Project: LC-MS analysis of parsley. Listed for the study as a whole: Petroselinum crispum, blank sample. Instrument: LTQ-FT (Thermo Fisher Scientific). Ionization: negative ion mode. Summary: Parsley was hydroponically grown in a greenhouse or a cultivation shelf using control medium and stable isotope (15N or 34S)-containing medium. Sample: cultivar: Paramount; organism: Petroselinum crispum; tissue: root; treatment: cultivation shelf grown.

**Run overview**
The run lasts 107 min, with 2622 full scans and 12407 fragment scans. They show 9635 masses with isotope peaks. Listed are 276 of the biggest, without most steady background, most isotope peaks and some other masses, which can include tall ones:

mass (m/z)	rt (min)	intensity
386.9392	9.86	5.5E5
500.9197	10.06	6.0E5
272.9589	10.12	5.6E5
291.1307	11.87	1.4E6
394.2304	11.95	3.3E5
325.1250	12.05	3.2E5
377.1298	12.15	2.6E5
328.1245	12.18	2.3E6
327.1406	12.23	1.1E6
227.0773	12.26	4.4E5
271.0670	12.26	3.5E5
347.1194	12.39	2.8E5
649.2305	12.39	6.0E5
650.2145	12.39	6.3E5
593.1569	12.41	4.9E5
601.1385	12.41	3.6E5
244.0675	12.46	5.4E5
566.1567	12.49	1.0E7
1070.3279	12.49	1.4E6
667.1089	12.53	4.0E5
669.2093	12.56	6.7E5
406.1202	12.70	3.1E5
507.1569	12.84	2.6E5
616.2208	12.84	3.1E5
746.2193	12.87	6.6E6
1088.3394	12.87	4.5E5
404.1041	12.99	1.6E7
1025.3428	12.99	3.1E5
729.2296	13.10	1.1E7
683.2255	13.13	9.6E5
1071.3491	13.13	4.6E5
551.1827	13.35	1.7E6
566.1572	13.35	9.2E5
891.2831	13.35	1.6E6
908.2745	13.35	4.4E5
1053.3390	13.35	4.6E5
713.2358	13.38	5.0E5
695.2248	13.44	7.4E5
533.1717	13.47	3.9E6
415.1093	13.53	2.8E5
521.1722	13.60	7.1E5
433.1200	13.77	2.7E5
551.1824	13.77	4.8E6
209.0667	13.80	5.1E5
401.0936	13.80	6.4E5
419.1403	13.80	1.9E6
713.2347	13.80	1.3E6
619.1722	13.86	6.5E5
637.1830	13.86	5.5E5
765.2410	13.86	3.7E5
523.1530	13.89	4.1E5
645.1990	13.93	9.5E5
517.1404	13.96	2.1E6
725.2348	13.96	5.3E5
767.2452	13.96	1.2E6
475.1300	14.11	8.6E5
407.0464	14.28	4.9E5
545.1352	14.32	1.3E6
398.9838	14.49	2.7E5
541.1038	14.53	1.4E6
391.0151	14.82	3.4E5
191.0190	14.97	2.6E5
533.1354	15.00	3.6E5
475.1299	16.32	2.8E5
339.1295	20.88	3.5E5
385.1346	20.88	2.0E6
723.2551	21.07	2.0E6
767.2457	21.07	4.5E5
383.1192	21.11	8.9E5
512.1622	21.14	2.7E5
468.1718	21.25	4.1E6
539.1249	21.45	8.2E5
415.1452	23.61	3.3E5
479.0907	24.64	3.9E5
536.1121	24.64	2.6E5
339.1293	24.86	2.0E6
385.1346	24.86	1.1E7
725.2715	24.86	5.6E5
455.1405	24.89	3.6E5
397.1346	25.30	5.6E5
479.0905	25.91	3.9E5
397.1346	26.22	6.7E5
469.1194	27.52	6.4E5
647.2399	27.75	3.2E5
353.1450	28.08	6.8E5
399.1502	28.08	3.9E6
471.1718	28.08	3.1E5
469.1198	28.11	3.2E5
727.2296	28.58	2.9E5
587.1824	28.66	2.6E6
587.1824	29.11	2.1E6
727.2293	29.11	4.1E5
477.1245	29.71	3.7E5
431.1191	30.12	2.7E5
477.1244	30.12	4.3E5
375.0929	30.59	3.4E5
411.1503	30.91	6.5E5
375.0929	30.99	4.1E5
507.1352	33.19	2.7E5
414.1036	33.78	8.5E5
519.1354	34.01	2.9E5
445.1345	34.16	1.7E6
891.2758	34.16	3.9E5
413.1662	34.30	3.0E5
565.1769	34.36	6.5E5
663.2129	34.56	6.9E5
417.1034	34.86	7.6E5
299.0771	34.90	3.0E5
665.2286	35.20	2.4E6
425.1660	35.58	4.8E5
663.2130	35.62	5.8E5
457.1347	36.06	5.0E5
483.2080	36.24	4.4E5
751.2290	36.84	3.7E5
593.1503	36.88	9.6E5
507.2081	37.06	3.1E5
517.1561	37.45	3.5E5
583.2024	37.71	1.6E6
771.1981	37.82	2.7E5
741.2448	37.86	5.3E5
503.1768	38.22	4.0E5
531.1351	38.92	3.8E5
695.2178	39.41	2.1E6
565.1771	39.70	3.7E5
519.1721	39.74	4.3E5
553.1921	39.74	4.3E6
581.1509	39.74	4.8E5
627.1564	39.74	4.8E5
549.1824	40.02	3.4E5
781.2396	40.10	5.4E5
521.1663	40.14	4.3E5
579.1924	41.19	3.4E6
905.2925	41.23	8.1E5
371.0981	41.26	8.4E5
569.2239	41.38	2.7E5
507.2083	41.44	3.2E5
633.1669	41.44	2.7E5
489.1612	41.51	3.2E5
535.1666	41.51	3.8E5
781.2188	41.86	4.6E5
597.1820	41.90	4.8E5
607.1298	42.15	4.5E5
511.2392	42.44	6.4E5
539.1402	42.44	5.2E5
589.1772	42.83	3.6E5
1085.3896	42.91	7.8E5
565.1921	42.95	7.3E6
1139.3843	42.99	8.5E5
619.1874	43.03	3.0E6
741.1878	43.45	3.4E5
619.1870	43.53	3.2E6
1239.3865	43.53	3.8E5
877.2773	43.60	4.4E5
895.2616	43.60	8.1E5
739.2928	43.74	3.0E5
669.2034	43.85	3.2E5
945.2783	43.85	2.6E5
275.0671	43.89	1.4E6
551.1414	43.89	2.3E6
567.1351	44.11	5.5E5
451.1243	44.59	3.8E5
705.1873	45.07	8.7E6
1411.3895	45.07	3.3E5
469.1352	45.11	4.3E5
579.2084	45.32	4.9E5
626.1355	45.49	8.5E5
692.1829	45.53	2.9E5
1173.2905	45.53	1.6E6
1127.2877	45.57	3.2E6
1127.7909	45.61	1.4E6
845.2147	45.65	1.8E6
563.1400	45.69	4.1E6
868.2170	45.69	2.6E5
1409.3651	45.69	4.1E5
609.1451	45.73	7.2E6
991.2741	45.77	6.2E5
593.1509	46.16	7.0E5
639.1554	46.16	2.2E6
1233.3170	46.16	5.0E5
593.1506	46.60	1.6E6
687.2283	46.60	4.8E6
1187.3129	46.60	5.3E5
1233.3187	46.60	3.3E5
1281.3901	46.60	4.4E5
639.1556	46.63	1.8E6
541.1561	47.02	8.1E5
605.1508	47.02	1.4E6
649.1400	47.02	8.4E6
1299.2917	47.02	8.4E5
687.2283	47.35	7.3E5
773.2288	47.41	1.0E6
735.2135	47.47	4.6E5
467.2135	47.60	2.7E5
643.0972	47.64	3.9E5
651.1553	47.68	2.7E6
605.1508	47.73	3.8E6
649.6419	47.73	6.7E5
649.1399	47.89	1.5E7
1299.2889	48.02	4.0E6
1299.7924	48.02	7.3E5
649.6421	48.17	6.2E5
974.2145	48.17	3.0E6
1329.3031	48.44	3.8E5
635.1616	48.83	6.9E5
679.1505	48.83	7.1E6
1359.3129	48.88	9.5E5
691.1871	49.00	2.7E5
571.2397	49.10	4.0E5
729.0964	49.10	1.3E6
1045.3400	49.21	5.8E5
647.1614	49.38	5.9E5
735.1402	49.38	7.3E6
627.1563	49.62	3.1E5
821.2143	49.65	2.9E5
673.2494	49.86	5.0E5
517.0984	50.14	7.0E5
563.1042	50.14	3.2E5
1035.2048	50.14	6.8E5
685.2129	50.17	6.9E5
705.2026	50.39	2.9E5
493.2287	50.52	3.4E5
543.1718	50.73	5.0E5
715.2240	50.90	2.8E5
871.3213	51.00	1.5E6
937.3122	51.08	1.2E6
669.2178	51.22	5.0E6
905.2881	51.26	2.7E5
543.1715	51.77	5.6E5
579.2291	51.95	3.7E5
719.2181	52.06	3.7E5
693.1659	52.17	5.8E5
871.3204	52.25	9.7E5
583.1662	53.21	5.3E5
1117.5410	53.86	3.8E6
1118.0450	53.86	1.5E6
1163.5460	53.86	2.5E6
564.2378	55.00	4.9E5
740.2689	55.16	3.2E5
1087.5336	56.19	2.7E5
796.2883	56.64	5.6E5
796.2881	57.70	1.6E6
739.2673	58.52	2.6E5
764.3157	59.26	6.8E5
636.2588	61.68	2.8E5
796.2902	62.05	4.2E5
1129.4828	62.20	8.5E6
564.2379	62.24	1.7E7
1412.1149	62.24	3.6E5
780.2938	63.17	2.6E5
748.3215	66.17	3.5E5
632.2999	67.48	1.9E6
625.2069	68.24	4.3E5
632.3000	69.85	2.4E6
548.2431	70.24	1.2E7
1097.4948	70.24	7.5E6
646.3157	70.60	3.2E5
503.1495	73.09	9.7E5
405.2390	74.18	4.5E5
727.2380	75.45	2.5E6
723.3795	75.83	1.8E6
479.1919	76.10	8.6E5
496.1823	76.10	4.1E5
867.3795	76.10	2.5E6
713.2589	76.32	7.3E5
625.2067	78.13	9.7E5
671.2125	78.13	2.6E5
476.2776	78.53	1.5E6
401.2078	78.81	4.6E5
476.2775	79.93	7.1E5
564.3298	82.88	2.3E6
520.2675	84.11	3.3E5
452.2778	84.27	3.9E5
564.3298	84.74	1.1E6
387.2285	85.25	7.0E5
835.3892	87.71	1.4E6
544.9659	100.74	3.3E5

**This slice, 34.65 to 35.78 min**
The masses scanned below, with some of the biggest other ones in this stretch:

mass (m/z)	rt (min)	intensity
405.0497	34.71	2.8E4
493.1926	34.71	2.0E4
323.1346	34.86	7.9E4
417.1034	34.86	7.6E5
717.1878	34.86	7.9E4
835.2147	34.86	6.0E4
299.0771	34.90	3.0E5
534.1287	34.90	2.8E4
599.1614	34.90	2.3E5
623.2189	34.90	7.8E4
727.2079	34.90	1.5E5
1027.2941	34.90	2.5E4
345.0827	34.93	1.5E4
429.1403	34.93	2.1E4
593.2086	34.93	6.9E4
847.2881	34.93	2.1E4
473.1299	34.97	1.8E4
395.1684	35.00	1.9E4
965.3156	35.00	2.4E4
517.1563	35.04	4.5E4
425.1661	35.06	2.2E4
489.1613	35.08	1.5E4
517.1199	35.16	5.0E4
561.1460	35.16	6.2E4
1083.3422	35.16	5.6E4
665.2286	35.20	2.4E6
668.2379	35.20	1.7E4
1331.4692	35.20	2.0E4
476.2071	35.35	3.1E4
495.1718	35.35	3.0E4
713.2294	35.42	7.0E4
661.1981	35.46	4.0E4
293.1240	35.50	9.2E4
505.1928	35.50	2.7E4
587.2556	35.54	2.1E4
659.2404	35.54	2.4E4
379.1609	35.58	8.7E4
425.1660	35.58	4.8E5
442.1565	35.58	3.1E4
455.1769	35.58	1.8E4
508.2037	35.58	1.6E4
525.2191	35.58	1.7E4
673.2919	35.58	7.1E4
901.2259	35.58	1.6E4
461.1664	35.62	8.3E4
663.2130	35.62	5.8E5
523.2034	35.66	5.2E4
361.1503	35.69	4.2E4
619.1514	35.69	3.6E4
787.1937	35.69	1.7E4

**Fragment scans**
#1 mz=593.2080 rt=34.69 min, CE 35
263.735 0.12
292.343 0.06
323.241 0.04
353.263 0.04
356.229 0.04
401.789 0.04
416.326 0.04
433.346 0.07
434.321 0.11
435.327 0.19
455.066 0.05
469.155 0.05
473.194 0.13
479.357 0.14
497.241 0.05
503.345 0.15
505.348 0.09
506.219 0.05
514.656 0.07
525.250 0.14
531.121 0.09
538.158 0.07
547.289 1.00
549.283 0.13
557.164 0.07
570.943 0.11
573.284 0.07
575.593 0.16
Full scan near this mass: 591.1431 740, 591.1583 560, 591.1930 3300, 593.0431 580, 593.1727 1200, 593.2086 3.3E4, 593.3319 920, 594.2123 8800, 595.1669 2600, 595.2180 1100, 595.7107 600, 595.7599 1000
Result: Ion formula probably C25H37O16-. Much of the strong signal is not assigned to this ion.

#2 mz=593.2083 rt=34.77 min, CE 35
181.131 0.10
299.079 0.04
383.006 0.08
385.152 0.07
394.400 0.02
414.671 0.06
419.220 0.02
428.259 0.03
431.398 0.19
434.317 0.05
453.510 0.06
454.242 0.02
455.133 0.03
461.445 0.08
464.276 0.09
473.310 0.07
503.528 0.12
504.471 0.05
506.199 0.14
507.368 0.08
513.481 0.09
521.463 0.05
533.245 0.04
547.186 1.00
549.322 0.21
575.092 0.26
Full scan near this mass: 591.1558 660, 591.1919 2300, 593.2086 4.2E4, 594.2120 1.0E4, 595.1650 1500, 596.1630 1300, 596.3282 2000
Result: Ion formula probably C25H37O16-. Much of the strong signal is not assigned to this ion.

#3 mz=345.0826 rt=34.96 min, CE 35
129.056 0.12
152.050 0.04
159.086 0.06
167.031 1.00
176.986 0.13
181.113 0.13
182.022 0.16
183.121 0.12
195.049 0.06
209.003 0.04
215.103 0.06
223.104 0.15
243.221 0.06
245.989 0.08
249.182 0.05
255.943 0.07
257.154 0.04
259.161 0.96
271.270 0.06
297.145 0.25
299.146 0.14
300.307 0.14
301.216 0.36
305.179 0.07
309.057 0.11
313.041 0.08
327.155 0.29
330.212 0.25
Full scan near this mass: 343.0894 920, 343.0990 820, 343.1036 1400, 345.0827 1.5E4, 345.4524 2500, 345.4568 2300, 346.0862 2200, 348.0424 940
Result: Ion formula probably C14H17O10-. Much of the strong signal is not assigned to this ion.

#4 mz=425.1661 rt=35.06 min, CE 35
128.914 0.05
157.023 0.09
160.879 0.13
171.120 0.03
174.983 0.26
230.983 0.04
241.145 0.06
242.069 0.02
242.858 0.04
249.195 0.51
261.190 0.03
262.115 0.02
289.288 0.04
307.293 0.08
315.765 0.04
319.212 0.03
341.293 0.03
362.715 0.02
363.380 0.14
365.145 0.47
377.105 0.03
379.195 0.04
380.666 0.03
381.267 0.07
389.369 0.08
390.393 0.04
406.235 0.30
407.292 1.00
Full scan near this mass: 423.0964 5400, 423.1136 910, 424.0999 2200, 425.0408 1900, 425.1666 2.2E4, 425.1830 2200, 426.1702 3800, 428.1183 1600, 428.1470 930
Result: Mass differences fit C2H4O2 to 365.145. Ion formula probably C17H29O12-. Much of the strong signal is not assigned to this ion.

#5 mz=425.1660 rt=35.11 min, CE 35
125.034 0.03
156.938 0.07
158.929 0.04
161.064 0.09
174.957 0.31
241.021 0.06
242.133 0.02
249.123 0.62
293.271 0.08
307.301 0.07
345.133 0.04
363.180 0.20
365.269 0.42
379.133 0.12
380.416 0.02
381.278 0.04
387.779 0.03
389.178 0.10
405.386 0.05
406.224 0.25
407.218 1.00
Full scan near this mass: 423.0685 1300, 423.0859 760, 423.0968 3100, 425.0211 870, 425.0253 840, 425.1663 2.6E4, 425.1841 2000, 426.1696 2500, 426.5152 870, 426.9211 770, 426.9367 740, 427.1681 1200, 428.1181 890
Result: Ion formula probably C17H29O12-. A better scan would help confirm this. Much of the strong signal is not assigned to this ion.

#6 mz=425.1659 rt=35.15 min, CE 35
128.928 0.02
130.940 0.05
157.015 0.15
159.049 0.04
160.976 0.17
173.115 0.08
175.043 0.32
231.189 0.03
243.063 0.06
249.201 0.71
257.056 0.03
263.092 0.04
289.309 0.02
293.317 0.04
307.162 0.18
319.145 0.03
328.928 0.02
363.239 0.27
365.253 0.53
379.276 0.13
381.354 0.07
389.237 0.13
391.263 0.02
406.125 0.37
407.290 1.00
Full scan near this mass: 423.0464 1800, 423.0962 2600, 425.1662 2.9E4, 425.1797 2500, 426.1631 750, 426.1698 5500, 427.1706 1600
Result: Ion formula probably C17H29O12-. A better scan would help confirm this. Much of the strong signal is not assigned to this ion.

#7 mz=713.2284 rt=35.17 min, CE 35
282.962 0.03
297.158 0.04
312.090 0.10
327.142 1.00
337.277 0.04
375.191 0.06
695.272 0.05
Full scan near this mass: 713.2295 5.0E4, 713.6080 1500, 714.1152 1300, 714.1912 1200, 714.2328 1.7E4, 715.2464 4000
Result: Tentative formulas, best first: C26H42N4O17P-, score 0.50. Top candidate: [M-H]- of C26H43N4O17P.

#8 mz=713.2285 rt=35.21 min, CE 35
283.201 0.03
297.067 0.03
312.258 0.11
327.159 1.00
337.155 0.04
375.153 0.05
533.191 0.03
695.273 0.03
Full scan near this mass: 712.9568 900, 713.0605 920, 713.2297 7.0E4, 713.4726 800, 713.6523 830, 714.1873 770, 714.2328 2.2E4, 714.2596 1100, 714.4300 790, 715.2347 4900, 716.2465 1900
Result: Unassigned.

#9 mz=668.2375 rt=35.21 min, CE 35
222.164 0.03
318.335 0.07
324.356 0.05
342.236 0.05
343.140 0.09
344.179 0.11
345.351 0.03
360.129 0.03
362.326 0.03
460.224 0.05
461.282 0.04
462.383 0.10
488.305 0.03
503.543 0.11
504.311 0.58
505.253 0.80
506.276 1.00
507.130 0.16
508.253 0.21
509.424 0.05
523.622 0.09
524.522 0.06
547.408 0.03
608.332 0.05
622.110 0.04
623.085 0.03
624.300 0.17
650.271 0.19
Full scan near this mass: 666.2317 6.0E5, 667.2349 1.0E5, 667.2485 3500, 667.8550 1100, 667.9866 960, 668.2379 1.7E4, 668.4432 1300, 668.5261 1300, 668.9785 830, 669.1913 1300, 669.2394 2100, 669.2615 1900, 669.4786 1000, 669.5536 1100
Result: Tentative formulas, best first: C31H44NO11P2-, score 0.31.

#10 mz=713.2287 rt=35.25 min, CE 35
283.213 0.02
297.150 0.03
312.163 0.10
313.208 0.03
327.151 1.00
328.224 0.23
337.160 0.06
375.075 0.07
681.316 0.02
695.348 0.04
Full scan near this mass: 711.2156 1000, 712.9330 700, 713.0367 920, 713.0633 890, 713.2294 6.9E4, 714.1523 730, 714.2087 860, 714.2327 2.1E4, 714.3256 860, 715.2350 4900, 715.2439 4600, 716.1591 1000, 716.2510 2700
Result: Tentative formulas, best first: C37H37N4O9S-, score 0.10.

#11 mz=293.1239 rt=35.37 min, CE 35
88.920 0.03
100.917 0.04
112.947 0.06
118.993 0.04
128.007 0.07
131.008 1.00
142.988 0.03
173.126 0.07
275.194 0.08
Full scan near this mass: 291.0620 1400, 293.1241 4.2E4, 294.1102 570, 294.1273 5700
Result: The ion is C12H21O8-. A better scan would help confirm this. Much of the strong signal is not assigned to this ion.

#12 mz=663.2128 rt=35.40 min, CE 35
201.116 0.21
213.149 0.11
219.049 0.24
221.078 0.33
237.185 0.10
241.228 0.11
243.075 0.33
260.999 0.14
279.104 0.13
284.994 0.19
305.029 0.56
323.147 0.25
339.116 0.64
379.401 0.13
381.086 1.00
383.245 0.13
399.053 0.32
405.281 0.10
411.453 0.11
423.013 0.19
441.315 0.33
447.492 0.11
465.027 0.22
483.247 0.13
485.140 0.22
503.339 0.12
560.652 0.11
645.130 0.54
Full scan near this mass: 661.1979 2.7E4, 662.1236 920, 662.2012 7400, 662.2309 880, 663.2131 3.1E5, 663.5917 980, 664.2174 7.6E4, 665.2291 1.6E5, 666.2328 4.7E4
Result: Tentative formulas, best first: C22H40N4O17P-, score 0.51. Top candidate: [M-H]- of C22H41N4O17P.

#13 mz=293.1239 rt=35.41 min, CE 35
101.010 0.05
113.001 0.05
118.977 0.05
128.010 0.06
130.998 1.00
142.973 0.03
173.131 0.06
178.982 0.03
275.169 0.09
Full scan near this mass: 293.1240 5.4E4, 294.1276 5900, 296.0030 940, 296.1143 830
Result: The ion is C12H21O8-. A better scan would help confirm this. Confidence 0.95.

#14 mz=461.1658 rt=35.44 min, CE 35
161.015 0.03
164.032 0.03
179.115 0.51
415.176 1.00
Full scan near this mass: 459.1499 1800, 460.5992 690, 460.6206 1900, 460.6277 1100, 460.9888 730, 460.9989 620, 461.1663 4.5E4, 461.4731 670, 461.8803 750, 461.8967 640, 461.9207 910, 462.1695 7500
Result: Ion formula probably C20H29O12-. A better scan would help confirm this. Much of the strong signal is not assigned to this ion.

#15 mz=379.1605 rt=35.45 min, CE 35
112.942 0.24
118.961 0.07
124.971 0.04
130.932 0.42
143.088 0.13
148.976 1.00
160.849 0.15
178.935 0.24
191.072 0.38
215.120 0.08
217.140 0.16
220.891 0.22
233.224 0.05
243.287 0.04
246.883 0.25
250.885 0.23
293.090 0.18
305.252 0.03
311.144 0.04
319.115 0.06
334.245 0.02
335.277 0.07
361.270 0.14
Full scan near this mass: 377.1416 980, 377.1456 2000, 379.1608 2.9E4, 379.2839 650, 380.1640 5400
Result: This mass peaks at the same time as that of scan 5, and together they fit one molecule, C16H28O10, as [M+HCOO]- there and [M-H]- here. The ion is then C16H27O10-.

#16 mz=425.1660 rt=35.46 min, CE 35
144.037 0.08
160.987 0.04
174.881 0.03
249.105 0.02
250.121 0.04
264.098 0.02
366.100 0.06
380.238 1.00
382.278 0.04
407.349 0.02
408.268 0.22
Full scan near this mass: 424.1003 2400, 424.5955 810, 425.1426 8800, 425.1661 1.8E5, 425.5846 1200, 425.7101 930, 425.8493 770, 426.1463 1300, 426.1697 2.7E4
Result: Ion formula probably C17H29O12-. A better scan would help confirm this. Much of the strong signal is not assigned to this ion.

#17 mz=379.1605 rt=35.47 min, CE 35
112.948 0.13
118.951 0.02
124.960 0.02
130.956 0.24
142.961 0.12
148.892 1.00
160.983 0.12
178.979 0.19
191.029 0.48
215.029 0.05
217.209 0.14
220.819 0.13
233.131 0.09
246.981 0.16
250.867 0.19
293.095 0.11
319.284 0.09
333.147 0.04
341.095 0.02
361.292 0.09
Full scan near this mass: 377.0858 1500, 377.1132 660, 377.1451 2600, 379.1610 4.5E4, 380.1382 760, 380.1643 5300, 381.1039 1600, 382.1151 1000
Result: This mass peaks at the same time as that of scan 5, and together they fit one molecule, C16H28O10, as [M+HCOO]- there and [M-H]- here. The ion is then C16H27O10-.

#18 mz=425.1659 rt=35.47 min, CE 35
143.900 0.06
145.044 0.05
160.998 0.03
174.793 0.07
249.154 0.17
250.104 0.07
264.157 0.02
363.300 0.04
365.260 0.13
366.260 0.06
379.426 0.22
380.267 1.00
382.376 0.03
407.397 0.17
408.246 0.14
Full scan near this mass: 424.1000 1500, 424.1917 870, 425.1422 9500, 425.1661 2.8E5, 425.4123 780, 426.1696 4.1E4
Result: Ion formula probably C17H29O12-. A better scan would help confirm this. Much of the strong signal is not assigned to this ion.

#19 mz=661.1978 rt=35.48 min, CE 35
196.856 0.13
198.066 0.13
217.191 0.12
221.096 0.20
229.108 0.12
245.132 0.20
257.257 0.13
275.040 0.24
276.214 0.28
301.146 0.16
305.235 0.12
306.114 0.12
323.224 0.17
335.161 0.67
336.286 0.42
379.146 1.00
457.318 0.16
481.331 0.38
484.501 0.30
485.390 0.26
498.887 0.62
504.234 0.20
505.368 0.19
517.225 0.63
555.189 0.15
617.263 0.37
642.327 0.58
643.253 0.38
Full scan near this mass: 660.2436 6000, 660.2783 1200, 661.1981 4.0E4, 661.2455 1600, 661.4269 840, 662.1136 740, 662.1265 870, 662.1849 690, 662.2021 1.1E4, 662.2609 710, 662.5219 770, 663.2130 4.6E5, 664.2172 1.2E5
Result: Tentative formulas, best first: C22H38N4O17P-, score 0.10.

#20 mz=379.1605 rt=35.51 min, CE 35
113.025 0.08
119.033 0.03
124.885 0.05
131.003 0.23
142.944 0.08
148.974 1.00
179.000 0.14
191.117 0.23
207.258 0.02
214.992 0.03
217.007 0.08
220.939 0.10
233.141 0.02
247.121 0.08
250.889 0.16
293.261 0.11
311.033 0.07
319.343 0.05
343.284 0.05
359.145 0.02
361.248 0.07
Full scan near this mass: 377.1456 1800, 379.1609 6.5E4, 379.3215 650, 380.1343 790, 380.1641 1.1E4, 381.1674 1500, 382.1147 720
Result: This mass peaks at the same time as that of scan 5, and the two masses fit one molecule, C16H28O10, as [M+HCOO]- there and [M-H]- here. That would make the ion C16H27O10-.

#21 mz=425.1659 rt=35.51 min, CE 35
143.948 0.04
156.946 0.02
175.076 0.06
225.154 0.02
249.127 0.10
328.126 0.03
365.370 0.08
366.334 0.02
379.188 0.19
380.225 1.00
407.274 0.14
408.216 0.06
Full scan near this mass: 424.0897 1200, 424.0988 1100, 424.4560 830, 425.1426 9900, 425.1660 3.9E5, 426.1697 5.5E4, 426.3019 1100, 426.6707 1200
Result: Ion formula probably C17H29O12-. A better scan would help confirm this. Much of the strong signal is not assigned to this ion.

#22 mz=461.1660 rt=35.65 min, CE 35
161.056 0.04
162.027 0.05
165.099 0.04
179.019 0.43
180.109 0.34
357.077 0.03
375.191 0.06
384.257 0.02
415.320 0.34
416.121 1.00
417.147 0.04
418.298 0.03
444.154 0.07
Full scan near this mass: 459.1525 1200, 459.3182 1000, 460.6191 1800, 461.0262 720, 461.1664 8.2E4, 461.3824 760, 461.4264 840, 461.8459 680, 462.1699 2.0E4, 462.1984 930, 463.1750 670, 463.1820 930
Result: Ion formula probably C20H29O12-. A better scan would help confirm this. Much of the strong signal is not assigned to this ion.

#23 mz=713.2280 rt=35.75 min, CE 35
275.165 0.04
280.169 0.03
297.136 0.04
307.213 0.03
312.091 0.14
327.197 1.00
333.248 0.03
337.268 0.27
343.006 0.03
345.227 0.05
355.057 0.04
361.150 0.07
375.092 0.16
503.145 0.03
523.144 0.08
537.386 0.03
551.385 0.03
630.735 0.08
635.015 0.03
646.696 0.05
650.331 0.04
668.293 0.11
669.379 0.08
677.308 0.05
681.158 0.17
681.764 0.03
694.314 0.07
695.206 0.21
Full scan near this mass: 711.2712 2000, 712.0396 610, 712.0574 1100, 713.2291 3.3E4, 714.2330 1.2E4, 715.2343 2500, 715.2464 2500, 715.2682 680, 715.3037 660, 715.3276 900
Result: Tentative formulas, best first: C26H42N4O17P-, score 0.47; C37H37N4O9S-, score 0.09.

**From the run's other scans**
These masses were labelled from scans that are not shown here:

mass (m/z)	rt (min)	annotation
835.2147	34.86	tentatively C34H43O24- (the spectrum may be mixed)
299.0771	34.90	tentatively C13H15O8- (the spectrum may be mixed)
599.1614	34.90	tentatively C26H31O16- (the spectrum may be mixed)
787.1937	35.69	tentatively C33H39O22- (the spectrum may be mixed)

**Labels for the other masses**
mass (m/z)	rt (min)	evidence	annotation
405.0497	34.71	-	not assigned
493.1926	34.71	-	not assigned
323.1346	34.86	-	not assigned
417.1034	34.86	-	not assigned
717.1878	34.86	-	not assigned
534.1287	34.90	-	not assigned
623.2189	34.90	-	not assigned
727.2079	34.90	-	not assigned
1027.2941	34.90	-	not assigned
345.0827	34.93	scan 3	tentatively C14H17O10- (the spectrum may be mixed)
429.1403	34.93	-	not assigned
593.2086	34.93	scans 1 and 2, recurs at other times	tentatively C25H37O16- (the spectrum may be mixed) (perhaps background, or a peak's tail)
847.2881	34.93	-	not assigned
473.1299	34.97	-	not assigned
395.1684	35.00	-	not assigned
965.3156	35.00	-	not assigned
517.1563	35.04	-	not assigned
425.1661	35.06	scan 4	tentatively C17H29O12- (the spectrum may be mixed)
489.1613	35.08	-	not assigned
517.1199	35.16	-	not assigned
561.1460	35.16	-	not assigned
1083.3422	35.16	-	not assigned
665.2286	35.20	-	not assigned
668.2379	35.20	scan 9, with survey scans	probably an isotope peak of 665.2286
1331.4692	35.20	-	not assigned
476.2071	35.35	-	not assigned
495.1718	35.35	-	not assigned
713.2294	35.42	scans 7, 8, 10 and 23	not assigned
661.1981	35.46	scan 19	not assigned
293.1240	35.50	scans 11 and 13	probably C12H21O8- (the spectrum may be mixed)
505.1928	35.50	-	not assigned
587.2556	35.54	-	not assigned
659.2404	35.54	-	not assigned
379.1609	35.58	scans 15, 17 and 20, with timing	probably [M-H]- of the molecule that gives 425.1660 (tentatively C16H28O10)
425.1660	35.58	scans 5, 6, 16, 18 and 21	tentatively C17H29O12- (the spectrum may be mixed), which with 379.1609 and 442.1565 fits [M+HCOO]- of C16H28O10
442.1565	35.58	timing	probably [M+NO3]- of the molecule that gives 425.1660 (tentatively C16H28O10)
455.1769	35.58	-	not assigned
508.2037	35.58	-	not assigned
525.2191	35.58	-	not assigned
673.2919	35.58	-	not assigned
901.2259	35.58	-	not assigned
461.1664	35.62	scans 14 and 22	tentatively C20H29O12- (the spectrum may be mixed)
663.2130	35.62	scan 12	not assigned
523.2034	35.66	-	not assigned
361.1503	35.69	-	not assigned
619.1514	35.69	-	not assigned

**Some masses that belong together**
- At 35.58 min, 3 masses probably come from one molecule, C16H28O10: 425.1660 [M+HCOO]-, 379.1609 [M-H]- and 442.1565 [M+NO3]-.